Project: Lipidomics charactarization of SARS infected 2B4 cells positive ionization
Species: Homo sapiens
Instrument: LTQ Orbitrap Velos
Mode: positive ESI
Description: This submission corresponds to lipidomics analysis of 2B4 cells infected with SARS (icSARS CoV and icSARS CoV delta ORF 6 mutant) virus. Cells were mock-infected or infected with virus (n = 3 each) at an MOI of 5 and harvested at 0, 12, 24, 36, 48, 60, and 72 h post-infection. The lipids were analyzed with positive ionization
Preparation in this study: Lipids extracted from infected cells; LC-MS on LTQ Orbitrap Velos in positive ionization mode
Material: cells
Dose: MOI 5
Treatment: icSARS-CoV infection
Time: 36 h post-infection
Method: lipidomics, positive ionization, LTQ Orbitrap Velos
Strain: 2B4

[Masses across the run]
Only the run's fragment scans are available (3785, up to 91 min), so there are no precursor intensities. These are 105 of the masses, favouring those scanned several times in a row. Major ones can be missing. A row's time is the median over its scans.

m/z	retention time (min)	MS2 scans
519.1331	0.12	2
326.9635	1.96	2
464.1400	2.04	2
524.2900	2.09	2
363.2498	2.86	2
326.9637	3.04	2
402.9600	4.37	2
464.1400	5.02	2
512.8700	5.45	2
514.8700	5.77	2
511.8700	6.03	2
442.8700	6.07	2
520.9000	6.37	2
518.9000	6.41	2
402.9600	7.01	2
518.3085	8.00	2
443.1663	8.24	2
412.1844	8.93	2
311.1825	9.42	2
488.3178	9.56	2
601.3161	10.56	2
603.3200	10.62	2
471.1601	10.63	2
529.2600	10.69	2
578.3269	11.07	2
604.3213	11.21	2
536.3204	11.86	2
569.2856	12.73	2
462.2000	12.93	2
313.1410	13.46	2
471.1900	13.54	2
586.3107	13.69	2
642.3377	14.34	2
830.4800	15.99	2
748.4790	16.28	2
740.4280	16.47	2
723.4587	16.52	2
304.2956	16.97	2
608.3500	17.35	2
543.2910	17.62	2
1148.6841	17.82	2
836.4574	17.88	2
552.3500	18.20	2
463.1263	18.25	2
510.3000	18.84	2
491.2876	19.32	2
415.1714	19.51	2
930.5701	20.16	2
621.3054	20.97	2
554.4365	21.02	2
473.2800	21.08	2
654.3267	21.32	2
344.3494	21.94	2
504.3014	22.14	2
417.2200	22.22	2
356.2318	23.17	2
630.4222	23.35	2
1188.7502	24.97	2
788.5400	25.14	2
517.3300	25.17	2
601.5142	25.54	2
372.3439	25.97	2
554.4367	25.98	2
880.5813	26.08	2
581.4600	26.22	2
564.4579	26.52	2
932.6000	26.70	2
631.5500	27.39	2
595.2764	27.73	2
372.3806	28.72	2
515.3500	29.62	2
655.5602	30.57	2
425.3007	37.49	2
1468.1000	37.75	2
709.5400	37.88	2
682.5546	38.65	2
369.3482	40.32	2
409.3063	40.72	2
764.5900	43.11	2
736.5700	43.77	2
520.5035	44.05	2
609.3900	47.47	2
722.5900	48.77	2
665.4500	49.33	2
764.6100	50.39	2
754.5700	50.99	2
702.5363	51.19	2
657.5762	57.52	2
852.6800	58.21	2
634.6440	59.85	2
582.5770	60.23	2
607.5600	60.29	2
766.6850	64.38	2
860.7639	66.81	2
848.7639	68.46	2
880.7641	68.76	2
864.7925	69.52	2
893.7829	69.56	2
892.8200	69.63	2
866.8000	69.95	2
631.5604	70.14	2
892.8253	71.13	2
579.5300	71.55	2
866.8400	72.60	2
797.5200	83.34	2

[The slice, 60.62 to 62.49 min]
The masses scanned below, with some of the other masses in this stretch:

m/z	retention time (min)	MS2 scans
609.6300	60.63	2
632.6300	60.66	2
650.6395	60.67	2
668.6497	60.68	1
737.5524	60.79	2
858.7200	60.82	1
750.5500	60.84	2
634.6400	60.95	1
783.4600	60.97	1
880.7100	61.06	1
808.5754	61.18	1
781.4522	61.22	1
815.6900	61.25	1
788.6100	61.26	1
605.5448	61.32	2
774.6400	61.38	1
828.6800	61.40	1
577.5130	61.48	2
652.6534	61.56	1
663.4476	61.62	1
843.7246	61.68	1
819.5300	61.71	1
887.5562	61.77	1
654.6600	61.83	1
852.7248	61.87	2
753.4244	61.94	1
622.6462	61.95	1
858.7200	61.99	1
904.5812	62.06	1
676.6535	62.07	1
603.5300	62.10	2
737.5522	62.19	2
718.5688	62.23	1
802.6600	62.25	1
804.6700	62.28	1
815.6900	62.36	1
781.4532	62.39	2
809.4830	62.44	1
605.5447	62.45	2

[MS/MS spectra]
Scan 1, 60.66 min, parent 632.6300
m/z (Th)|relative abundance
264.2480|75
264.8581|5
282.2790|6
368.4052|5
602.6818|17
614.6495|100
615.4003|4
Ion formula C42H82NO2+; adduct and structure open. This scan alone may not settle the call. Some main peaks are unassigned, so the spectrum may be mixed.

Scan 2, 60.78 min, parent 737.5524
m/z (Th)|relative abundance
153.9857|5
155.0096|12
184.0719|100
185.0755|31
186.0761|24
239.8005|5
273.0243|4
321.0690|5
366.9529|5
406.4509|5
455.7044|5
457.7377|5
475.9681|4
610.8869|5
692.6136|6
Assigned ions: 273.0243 C9H10N2O6P+, 184.0719 C5H15NO4P+, 155.0096 C3H8O5P+. Probably SM 37:5;O2, C42H77N2O6P, as [M+H]+.

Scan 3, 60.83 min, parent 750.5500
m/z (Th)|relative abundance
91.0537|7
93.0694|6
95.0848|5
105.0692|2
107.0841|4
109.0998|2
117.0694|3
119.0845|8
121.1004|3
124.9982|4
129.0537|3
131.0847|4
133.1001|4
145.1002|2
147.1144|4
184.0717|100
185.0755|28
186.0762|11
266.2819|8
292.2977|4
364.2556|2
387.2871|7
By mass alone: 119.0845 C9H11+, 95.0848 C7H11+, 93.0694 C7H9+, 91.0537 C7H7+.

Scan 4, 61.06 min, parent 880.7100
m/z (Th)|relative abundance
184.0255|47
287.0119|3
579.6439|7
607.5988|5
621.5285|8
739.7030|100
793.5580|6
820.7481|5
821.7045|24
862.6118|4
Ion formula probably C52H99NO7P+. This scan alone may not settle the call.

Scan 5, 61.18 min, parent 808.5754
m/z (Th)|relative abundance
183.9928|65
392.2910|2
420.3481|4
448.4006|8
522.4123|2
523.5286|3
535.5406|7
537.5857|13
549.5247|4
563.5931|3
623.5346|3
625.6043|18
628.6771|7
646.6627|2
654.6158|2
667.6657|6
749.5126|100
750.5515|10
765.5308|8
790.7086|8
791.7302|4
Ion formula probably C44H84NNaO8P+.

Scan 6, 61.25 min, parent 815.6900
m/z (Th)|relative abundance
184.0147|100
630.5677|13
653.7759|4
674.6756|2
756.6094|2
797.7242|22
Tentatively the lipid SM 42:1;O2 (C47H95N2O6P, [M+H]+).

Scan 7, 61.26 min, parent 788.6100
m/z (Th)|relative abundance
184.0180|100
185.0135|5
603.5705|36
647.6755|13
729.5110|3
Ion formula probably C44H87NO8P+. Some main peaks are unassigned, so the spectrum may be mixed.

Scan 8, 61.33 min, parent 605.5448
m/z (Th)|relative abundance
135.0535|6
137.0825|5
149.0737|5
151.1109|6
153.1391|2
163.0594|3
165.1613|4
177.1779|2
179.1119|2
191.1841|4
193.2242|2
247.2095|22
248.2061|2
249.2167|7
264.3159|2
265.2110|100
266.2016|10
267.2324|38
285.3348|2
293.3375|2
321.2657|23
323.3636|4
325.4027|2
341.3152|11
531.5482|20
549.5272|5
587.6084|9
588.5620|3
Assigned product ions: 323.3636 C23H47+, 151.1109 C10H15O+. Ion formula probably C39H73O4+.

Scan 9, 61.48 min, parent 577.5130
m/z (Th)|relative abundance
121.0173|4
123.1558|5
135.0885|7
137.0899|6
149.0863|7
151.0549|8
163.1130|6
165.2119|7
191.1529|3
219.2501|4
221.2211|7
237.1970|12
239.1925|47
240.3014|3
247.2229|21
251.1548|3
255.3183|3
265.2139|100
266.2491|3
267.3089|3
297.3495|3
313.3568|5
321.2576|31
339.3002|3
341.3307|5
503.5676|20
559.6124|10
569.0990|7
Ion formula C37H69O4+; adduct and structure open. This scan alone may not settle the call.

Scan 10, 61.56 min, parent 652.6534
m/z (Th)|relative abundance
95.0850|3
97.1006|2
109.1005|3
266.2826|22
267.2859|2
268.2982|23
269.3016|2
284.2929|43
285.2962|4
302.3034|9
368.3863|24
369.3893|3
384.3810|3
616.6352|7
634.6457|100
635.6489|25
Assigned ions: 634.6457 C42H84NO2+, 368.3863 C24H50NO+, 284.2929 C18H38NO+, 268.2982 C18H38N+. Tentatively the lipid Cer 42:0;O2 (C42H85NO3, [M+H]+).

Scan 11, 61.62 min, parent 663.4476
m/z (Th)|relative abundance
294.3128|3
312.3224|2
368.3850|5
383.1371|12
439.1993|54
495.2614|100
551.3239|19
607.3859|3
Assigned product ions: 495.2614 C30H40O4P+, 439.1993 C26H32O4P+. Likely Tris(2,4-di-tert-butylphenyl)phosphate, CC(C)(C)c1ccc(OP(=O)(Oc2ccc(C(C)(C)C)cc2C(C)(C)C)Oc2ccc(C(C)(C)C)cc2C(C)(C)C)c(C(C)(C)C)c1 or a close isomer (C42H63O4P, [M+H]+). Likely class: Organic phosphoric acids and derivatives.
Ranked candidates for C42H63O4P [M+H]+: 0.43 Tris(2,4-di-tert-butylphenyl)phosphate, CC(C)(C)c1ccc(OP(=O)(Oc2ccc(C(C)(C)C)cc2C(C)(C)C)Oc2ccc(C(C)(C)C)cc2C(C)(C)C)c(C(C)(C)C)c1; 0.03 tris(3,5-ditert-butylphenyl) phosphate, CC(C)(C)c1cc(OP(=O)(Oc2cc(C(C)(C)C)cc(C(C)(C)C)c2)Oc2cc(C(C)(C)C)cc(C(C)(C)C)c2)cc(C(C)(C)C)c1; 0.54 not listed

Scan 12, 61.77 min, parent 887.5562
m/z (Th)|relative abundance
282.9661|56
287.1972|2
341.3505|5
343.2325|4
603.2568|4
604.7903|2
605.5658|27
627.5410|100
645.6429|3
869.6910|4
Tentatively the lipid PI 38:4 (C47H83O13P, [M+H]+). This scan alone may not settle the call.

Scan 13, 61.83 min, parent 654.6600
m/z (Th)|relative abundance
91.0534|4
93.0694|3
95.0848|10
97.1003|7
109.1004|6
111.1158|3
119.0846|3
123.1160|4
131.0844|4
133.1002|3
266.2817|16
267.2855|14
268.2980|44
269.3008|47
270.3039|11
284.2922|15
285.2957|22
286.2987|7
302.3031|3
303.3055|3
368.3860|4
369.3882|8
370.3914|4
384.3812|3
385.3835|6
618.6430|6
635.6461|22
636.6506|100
Ion formula probably C42H86NO3+. What was isolated is the M+2 isotope of that ion.

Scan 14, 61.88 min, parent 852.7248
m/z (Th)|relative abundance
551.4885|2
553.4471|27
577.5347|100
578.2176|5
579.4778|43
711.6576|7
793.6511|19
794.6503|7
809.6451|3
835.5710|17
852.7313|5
Ion formula probably C51H98NO8+. This scan alone may not settle the call.

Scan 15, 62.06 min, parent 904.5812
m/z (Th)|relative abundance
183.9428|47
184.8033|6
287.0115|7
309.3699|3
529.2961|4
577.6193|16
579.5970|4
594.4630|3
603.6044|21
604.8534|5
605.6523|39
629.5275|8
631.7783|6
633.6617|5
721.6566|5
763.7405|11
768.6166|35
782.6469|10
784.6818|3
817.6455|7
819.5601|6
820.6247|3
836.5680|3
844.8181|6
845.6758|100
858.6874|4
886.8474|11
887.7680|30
Ion formula probably C47H87NO13P+. This scan alone may not settle the call. Some main peaks are unassigned, so the spectrum may be mixed.

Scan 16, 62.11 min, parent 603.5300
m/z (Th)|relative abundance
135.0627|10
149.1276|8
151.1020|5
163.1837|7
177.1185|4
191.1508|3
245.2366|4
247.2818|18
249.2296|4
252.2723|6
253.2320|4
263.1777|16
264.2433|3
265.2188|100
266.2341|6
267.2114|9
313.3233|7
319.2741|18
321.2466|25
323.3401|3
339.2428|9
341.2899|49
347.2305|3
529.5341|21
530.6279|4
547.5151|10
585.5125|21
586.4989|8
Ion formula C39H71O4+; adduct and structure open. This scan alone may not settle the call.

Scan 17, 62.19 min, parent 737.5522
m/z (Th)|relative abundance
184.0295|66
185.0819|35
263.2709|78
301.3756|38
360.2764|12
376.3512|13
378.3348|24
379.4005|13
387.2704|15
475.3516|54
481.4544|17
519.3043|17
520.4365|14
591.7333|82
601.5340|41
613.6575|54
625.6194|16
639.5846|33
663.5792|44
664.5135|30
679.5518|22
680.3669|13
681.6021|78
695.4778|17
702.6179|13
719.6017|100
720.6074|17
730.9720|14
Ion formula probably C42H78N2O6P+. This scan alone may not settle the call.

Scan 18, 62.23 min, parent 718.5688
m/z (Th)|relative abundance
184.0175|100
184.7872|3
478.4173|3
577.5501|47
Ion formula probably C40H81NO7P+. This scan alone may not settle the call.

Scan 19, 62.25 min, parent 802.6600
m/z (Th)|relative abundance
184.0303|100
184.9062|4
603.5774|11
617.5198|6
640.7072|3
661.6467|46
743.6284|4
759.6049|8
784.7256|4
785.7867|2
Tentatively the lipid PE O-41:1 (C46H92NO7P, [M+H]+).

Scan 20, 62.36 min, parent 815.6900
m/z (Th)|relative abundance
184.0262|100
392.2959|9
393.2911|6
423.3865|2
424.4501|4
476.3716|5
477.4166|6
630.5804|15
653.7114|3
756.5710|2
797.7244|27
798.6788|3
Tentatively the lipid SM 42:1;O2 (C47H95N2O6P, [M+H]+). This scan alone may not settle the call.

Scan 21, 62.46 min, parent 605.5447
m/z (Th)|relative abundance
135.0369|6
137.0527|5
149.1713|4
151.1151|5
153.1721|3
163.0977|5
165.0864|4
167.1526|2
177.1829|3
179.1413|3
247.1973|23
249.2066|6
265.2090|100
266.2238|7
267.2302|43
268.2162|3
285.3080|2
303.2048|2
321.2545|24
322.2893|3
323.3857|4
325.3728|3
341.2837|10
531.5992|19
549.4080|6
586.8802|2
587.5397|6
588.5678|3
Assigned ions: 321.2545 C24H33+, 267.2302 C17H31O2+. Ion formula probably C39H73O4+.

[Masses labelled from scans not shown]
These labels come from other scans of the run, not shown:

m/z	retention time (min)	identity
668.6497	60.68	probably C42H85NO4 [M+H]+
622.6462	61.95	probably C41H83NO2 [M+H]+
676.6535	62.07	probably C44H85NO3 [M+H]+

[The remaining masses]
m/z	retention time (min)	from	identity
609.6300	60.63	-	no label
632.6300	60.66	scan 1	probably C42H82NO2+ (the spectrum may be mixed)
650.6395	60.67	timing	probably [M+H-H2O]+ of the molecule that gives 668.6497 (C42H85NO4)
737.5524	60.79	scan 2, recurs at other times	likely SM 37:5;O2, C42H77N2O6P [M+H]+ (perhaps background, or a peak's tail)
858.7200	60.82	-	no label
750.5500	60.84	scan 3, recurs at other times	no label (perhaps background, or a peak's tail)
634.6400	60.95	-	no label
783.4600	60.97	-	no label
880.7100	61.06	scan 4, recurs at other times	tentatively C52H99NO7P+ (perhaps background, or a peak's tail)
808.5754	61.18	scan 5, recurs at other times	tentatively C44H84NNaO8P+ (perhaps background, or a peak's tail)
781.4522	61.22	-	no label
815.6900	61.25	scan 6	tentatively SM 42:1;O2, C47H95N2O6P [M+H]+
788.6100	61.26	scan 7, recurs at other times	tentatively C44H87NO8P+ (the spectrum may be mixed) (perhaps background, or a peak's tail)
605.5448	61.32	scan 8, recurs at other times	tentatively C39H73O4+ (perhaps background, or a peak's tail)
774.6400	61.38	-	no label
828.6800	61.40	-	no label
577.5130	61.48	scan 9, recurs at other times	probably C37H69O4+ (perhaps background, or a peak's tail)
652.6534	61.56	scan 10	tentatively Cer 42:0;O2, C42H85NO3 [M+H]+
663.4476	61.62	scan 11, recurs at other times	likely Tris(2,4-di-tert-butylphenyl)phosphate or an isomer, C42H63O4P [M+H]+, usually a lab contaminant (perhaps background, or a peak's tail)
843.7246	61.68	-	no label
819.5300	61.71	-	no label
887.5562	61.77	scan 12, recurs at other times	tentatively PI 38:4, C47H83O13P [M+H]+ (perhaps background, or a peak's tail)
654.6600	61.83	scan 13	perhaps an isotope peak of C42H86NO3+
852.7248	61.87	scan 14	tentatively C51H98NO8+
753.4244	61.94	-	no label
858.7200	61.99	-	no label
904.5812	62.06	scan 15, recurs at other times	tentatively C47H87NO13P+ (the spectrum may be mixed) (perhaps background, or a peak's tail)
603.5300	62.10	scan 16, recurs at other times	probably C39H71O4+ (perhaps background, or a peak's tail)
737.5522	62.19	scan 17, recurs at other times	tentatively C42H78N2O6P+ (perhaps background, or a peak's tail)
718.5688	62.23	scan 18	tentatively C40H81NO7P+
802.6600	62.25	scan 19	tentatively PE O-41:1, C46H92NO7P [M+H]+
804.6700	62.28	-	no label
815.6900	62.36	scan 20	tentatively SM 42:1;O2, C47H95N2O6P [M+H]+
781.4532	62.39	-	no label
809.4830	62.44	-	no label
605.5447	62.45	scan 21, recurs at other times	tentatively C39H73O4+ (perhaps background, or a peak's tail)

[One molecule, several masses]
- At 60.68 min, 2 masses probably come from one molecule, C42H85NO4: 668.6497 [M+H]+ and 650.6395 [M+H-H2O]+.